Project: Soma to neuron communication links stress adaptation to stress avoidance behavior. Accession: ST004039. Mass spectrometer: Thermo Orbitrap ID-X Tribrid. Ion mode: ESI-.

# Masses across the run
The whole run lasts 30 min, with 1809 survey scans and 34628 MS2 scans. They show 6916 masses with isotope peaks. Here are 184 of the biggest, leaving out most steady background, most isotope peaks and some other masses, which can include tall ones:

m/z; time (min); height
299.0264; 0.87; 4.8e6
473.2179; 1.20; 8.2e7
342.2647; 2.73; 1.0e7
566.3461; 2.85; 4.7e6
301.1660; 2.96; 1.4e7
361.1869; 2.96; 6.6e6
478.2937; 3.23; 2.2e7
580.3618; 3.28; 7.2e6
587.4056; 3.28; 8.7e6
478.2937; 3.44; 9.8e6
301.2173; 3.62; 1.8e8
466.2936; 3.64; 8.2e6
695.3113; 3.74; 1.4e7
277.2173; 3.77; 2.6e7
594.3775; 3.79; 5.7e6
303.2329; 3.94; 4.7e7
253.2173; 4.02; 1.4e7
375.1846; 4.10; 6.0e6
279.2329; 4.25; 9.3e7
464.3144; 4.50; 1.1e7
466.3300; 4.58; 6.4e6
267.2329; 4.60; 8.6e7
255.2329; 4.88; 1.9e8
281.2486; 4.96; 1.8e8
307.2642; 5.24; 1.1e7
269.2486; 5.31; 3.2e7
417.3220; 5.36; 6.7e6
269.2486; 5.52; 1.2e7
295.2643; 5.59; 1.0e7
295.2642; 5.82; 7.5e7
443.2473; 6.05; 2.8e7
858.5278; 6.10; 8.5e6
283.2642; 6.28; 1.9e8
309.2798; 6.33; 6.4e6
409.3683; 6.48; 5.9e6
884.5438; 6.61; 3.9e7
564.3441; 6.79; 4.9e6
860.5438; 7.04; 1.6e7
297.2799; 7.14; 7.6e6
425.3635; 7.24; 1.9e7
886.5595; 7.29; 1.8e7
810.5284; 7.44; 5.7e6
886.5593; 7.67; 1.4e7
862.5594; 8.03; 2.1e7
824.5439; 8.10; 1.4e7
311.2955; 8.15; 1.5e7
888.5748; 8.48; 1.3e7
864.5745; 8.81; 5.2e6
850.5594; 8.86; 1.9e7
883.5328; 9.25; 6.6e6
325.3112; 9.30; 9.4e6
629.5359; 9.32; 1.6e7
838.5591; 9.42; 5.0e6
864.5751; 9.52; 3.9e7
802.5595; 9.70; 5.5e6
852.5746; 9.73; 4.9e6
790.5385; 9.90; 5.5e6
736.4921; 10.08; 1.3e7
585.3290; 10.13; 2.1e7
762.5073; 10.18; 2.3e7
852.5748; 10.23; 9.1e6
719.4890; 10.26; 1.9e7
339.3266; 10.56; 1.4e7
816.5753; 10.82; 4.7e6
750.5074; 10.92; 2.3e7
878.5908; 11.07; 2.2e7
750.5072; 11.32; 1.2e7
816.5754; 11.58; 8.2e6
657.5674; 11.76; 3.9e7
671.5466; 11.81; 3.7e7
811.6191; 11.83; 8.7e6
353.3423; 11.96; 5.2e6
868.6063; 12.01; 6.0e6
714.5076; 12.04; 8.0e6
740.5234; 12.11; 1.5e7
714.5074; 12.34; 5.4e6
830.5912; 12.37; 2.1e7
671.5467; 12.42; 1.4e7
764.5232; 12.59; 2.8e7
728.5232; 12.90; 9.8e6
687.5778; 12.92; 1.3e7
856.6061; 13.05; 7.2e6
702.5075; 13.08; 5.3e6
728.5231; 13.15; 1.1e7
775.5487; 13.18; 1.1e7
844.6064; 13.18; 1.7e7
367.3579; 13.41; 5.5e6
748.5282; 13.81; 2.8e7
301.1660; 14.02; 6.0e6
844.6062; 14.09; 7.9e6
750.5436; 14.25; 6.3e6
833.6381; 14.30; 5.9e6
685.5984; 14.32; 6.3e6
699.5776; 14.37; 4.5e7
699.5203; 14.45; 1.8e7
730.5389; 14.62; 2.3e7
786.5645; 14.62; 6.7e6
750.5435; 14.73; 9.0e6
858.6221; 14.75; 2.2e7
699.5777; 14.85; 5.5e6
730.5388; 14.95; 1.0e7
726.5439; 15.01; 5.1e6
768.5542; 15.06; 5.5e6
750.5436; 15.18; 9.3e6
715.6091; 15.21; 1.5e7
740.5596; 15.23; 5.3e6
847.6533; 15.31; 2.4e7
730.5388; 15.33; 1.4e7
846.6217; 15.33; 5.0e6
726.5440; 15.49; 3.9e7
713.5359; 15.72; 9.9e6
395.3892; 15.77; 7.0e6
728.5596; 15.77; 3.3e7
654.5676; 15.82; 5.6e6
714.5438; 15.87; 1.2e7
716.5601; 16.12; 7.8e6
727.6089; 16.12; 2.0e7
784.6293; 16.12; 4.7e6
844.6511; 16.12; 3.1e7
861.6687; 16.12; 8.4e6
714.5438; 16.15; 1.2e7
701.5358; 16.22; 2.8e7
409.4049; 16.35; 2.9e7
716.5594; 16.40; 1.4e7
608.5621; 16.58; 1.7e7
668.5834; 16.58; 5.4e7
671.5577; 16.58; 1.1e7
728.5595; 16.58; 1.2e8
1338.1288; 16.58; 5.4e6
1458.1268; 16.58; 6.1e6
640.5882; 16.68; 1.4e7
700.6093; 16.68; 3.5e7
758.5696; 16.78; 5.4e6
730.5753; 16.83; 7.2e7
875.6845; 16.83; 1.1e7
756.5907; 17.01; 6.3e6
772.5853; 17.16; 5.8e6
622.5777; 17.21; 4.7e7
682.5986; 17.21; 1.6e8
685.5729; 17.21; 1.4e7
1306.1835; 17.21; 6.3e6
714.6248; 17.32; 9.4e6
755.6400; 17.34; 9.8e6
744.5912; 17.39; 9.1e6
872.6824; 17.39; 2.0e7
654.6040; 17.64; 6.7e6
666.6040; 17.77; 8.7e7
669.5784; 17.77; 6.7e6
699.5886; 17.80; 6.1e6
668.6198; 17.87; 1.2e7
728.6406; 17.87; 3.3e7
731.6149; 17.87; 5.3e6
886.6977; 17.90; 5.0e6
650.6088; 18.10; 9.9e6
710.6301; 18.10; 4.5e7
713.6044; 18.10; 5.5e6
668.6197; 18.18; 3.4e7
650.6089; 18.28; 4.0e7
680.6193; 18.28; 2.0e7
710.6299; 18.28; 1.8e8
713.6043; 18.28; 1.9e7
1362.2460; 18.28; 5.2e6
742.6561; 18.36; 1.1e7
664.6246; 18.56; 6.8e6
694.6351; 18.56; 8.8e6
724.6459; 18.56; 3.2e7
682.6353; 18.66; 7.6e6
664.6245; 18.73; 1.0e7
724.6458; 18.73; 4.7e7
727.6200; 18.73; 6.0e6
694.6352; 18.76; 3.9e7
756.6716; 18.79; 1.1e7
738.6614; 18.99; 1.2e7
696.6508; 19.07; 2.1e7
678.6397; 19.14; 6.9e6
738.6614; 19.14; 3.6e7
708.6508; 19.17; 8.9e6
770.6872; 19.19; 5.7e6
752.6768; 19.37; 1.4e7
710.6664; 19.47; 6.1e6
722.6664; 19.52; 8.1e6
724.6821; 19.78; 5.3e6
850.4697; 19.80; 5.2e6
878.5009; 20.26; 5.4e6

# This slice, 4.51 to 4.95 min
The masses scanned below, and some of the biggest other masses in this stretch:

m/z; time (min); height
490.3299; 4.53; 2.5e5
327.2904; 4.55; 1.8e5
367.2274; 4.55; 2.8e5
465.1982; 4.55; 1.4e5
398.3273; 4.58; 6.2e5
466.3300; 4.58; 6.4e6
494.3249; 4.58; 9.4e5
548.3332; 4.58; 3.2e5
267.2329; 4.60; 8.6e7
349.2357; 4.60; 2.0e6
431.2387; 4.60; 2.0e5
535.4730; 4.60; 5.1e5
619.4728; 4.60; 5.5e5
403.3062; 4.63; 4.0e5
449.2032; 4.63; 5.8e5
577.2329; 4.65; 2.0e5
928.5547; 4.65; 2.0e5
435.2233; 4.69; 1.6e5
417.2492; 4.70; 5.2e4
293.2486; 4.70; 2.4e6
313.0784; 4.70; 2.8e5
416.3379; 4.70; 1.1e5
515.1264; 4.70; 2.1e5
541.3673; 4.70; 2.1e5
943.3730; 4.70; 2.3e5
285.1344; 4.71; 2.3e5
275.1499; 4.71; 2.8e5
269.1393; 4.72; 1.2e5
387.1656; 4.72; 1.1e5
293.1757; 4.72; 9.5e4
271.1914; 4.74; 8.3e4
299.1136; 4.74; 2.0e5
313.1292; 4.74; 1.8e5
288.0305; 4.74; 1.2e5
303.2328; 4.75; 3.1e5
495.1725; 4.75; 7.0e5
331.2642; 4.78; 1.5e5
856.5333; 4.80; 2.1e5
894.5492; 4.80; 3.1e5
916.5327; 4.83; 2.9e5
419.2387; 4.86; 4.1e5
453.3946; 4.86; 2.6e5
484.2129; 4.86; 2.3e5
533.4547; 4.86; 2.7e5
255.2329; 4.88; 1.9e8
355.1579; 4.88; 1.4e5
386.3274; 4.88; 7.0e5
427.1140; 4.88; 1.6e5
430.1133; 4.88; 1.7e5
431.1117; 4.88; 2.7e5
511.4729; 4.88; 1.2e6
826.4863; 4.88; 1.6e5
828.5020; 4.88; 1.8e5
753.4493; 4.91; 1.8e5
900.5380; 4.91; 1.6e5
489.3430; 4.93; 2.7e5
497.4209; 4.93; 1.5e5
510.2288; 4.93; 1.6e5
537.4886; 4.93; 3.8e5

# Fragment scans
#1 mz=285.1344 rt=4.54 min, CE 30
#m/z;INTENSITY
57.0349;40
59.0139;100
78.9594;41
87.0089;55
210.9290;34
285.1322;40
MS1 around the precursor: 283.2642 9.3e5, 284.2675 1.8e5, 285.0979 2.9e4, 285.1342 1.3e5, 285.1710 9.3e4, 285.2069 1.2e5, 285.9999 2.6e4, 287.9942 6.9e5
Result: Ion formula probably C14H21O6-. Estimated probability 0.83. The spectrum may be mixed.
Peak assignments: 285.1322 precursor; 87.0089 C3H3O3-; 59.0139 C2H3O2-; 57.0349 C3H5O-

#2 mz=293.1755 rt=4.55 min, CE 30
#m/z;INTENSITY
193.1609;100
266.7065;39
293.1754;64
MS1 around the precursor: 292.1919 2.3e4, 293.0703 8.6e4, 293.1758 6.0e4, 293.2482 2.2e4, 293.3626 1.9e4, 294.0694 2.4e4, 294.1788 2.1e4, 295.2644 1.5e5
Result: Ion formula C17H25O4-; adduct and structure open. This scan alone may not settle the call. The spectrum may be mixed.

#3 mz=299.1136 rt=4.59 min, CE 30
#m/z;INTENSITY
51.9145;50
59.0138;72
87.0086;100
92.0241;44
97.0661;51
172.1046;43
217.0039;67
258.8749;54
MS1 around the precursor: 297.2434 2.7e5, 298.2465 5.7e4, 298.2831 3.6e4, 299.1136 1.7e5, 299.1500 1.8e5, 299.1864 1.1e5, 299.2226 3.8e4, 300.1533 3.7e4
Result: Ion formula probably C14H19O7-. This scan alone may not settle the call. The spectrum may be mixed.

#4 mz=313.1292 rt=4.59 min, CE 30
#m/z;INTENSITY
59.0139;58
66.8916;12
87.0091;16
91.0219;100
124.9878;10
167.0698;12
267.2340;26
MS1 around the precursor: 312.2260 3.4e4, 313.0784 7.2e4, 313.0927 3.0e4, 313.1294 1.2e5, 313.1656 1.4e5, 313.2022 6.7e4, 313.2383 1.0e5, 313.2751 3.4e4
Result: Ion formula probably C15H21O7-. This scan alone may not settle the call. The spectrum may be mixed.

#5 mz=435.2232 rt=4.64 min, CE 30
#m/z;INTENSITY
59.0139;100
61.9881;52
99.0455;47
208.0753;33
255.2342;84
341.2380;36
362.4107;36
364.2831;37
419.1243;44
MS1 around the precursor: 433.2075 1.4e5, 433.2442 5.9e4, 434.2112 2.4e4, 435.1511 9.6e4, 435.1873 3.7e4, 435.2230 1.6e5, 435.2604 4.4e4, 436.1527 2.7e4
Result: Ion formula probably C20H35O10-. Another ion of the same compound would help confirm this. The spectrum may be mixed.

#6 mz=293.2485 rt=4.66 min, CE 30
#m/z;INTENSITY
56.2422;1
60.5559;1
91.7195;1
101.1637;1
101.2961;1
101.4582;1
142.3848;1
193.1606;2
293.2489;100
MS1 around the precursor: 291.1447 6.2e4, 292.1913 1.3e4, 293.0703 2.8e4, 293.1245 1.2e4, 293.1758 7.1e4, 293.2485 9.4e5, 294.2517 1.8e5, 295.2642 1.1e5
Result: Ion formula C19H33O2-; adduct and structure open. This scan alone may not settle the call.

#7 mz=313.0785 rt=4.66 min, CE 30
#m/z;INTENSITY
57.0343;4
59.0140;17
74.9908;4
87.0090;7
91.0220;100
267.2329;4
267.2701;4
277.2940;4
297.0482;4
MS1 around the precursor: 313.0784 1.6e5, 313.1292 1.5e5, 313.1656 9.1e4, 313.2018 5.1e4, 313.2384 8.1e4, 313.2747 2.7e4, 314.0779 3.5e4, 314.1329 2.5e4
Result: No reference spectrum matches. Candidate ion formulas, none certain: C11H21O6S2- 0.37. The spectrum may be mixed.

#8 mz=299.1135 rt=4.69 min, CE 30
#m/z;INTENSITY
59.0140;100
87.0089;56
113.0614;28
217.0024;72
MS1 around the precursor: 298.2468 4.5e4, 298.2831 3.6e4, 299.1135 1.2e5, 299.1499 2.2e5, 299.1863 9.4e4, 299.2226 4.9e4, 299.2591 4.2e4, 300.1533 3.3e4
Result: Ion formula probably C14H19O7-. Estimated probability 0.90. The spectrum may be mixed.
Peak assignments: 113.0614 C6H9O2-; 87.0089 C3H3O3-; 59.0140 C2H3O2-

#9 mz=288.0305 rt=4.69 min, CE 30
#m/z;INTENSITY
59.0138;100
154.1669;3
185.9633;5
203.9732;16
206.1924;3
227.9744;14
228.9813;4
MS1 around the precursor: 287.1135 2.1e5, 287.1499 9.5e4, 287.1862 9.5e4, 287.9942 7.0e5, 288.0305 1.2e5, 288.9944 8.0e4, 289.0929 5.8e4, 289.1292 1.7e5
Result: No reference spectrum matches. Candidate ion formulas, none certain: C11H12Cl2N3O2- 0.32. The spectrum may be mixed.

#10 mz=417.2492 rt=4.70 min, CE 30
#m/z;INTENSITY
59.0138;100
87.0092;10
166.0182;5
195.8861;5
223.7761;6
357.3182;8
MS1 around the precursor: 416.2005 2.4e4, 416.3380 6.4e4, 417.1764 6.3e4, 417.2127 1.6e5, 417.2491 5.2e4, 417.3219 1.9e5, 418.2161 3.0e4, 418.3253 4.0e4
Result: Ion formula C21H37O8-; adduct and structure open. Estimated probability 0.99.
Peak assignments: 87.0092 C3H3O3-; 59.0138 C2H3O2-

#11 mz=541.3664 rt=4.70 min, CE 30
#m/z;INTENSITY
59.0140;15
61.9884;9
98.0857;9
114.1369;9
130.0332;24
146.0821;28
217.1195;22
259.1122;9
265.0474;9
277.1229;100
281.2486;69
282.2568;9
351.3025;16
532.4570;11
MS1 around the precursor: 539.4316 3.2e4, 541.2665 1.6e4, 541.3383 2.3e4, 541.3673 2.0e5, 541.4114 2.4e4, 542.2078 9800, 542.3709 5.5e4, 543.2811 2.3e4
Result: Likely formula C29H54N2O5S ([M-H]-, ion C29H53N2O5S-). Estimated probability 0.92.
Peak assignments: 351.3025 C21H39N2O2-; 281.2486 C18H33O2-; 217.1195 C9H17N2O4-; 146.0821 C6H12NO3-; 130.0332 C5H8NOS-; 59.0140 C2H3O2-

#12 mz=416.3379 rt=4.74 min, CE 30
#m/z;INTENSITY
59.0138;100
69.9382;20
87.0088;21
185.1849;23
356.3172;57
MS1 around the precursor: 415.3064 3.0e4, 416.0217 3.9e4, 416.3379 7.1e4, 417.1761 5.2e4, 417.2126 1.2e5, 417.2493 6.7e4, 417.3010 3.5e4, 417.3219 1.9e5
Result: Ion formula C23H46NO5-; adduct and structure open. Estimated probability 0.90.
Peak assignments: 356.3172 C21H42NO3- (C2H4O2 lost); 87.0088 C3H3O3-; 59.0138 C2H3O2-

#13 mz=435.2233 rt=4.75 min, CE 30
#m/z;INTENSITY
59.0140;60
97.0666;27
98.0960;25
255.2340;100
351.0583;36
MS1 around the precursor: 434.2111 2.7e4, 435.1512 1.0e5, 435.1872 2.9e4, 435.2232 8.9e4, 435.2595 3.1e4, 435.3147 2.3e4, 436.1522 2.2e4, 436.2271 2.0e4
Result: Ion formula probably C20H35O10-. Another ion of the same compound would help confirm this. Estimated probability 0.81. The spectrum may be mixed.
Peak assignments: 255.2340 C16H31O2-; 97.0666 C6H9O-; 59.0140 C2H3O2-

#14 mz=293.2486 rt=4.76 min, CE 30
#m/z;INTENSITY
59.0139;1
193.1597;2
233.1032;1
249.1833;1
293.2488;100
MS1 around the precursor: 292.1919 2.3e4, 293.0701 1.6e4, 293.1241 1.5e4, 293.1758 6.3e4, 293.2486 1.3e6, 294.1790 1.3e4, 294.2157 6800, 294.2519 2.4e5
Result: Ion formula C19H33O2-; adduct and structure open. Estimated probability 0.97.
Peak assignments: 293.2488 precursor; 193.1597 C13H21O-; 59.0139 C2H3O2-

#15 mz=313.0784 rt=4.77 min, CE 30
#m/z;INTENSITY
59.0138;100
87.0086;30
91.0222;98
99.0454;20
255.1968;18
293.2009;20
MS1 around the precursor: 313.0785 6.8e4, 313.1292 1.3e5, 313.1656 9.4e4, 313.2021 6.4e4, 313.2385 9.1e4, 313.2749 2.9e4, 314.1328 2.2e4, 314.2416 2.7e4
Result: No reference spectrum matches. Candidate ion formulas, none certain: C11H21O6S2- 0.83. The first would be C11H22O6S2 as [M-H]-. Assuming C11H21O6S2-: fragments: 99.0454 C5H7O2-, 91.0222 C3H7OS-, 87.0086 C3H3O3-, 59.0138 C2H3O2-. The spectrum may be mixed.

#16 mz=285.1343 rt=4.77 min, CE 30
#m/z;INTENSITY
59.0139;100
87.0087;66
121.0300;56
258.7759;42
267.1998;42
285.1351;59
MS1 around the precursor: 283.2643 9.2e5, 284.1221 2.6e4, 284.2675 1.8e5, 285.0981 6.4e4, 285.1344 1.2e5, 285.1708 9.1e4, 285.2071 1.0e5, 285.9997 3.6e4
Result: Ion formula probably C14H21O6-. Estimated probability 0.57. The spectrum may be mixed.
Peak assignments: 285.1351 precursor; 121.0300 C7H5O2-; 87.0087 C3H3O3-; 59.0139 C2H3O2-

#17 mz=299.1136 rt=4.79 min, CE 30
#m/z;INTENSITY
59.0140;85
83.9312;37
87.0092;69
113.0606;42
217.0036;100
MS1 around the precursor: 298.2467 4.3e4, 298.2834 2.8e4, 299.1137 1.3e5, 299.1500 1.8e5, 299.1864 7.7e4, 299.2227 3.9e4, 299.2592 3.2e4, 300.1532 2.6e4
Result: Ion formula C14H19O7-; adduct and structure open. This scan alone may not settle the call. Estimated probability 0.96. The spectrum may be mixed.
Peak assignments: 113.0606 C6H9O2-; 87.0092 C3H3O3-; 59.0140 C2H3O2-

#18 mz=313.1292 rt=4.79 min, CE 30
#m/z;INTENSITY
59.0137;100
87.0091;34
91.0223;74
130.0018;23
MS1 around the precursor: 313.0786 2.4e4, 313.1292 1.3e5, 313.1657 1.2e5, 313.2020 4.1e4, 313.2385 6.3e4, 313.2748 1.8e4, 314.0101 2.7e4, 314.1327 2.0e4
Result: Ion formula C15H21O7-; adduct and structure open. Another ion of the same compound would help confirm this. Estimated probability 0.97.
Peak assignments: 87.0091 C3H3O3-; 59.0137 C2H3O2-

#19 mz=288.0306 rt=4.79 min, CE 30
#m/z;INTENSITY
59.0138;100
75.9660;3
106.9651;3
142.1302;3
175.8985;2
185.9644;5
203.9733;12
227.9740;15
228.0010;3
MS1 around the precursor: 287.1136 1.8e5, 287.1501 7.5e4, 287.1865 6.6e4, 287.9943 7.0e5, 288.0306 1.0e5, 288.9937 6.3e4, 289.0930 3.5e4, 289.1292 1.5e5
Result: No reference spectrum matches. Candidate ion formulas, none certain: C11H12Cl2N3O2- 0.51. The first would be C11H13Cl2N3O2 as [M-H]-. Assuming C11H12Cl2N3O2-: fragment formulas: 227.9740 C8H4Cl2N3O-, 203.9733 C6H4Cl2N3O-, 59.0138 C2H3O2-. The spectrum may be mixed.

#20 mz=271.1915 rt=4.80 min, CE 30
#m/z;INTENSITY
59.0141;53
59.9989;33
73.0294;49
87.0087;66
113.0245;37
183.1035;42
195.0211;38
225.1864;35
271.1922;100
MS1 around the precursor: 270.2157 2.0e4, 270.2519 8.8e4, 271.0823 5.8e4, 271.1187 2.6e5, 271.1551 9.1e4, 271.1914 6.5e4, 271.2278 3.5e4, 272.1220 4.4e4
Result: Ion formula C15H27O4-; adduct and structure open. Estimated probability 0.98.
Peak assignments: 271.1922 precursor; 225.1864 C14H25O2- (CH2O2 lost); 183.1035 C10H15O3- (C5H12O lost); 113.0245 C5H5O3-; 87.0087 C3H3O3-; 73.0294 C3H5O2-; 59.0141 C2H3O2-

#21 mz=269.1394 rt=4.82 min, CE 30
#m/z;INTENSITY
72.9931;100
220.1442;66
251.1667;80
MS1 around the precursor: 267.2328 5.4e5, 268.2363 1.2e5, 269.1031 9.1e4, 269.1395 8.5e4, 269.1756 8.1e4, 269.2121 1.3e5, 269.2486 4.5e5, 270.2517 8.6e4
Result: Ion formula probably C14H21O5-. This scan alone may not settle the call. The spectrum may be mixed.

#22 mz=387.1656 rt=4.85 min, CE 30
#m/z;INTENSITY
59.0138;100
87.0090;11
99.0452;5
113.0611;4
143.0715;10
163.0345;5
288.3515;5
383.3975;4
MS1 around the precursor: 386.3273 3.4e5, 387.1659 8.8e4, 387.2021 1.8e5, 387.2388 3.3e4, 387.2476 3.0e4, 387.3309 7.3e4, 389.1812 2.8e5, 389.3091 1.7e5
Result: Ion formula C18H27O9-; adduct and structure open. Estimated probability 0.99.
Peak assignments: 143.0715 C7H11O3-; 113.0611 C6H9O2-; 99.0452 C5H7O2-; 87.0090 C3H3O3-; 59.0138 C2H3O2-

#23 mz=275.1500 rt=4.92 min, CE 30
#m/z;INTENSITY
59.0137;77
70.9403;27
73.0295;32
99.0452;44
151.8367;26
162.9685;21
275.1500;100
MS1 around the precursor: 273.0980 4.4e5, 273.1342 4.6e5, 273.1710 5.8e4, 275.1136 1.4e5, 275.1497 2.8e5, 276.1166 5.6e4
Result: Ion formula C13H23O6-; adduct and structure open. Estimated probability 0.98.
Peak assignments: 275.1500 precursor; 99.0452 C5H7O2-; 73.0295 C3H5O2-; 59.0137 C2H3O2-

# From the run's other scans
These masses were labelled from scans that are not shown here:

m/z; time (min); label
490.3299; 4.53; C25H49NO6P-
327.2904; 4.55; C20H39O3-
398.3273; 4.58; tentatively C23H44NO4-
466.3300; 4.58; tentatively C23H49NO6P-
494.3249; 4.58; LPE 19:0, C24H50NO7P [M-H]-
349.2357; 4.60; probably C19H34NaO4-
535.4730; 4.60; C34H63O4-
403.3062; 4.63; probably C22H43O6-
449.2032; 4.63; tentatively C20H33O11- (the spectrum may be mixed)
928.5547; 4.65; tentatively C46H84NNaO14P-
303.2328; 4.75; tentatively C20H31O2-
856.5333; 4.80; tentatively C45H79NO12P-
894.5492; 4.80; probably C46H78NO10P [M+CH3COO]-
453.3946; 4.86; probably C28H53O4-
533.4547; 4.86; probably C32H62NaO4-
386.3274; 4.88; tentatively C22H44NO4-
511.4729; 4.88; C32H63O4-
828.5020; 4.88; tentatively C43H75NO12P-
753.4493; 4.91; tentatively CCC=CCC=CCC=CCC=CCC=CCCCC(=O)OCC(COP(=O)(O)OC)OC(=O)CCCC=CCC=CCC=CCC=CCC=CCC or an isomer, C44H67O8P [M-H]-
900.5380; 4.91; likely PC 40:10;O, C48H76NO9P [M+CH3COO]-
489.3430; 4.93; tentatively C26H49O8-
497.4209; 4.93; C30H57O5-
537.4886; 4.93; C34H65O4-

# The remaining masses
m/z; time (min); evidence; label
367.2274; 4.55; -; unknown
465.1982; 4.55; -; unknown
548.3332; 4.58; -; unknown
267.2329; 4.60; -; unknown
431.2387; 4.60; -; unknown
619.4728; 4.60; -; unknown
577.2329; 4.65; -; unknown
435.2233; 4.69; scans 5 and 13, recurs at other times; tentatively C20H35O10- (the spectrum may be mixed) (perhaps background, or a peak's tail)
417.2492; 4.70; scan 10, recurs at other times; C21H37O8- (perhaps background, or a peak's tail)
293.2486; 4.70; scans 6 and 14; probably C19H33O2-
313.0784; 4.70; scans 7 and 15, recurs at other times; unknown (perhaps background, or a peak's tail)
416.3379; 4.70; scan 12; C23H46NO5-
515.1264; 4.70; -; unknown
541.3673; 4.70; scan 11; probably C29H54N2O5S [M-H]-
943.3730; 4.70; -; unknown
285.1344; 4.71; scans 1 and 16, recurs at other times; tentatively C14H21O6- (the spectrum may be mixed) (perhaps background, or a peak's tail)
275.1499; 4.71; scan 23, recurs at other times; C13H23O6- (perhaps background, or a peak's tail)
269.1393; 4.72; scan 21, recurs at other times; tentatively C14H21O5- (the spectrum may be mixed) (perhaps background, or a peak's tail)
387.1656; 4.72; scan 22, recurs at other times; C18H27O9- (perhaps background, or a peak's tail)
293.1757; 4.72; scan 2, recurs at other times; probably C17H25O4- (the spectrum may be mixed) (perhaps background, or a peak's tail)
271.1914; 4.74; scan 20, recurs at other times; C15H27O4- (perhaps background, or a peak's tail)
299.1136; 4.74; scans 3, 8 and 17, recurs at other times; tentatively C14H19O7- (the spectrum may be mixed) (perhaps background, or a peak's tail)
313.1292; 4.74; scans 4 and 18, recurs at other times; tentatively C15H21O7- (the spectrum may be mixed) (perhaps background, or a peak's tail)
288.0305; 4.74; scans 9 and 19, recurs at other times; unknown (perhaps background, or a peak's tail)
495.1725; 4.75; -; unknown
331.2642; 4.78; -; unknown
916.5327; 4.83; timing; probably [M-H+CH3COONa]- of the molecule that gives 894.5492 (C46H78NO10P)
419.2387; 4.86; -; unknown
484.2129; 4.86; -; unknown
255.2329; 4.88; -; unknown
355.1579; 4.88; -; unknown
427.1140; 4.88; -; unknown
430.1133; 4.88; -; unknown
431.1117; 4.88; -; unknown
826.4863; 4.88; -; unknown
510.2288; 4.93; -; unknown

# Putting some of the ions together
- At 4.80 min, 2 masses probably come from one molecule, C46H78NO10P: 894.5492 [M+CH3COO]- and 916.5327 [M-H+CH3COONa]-.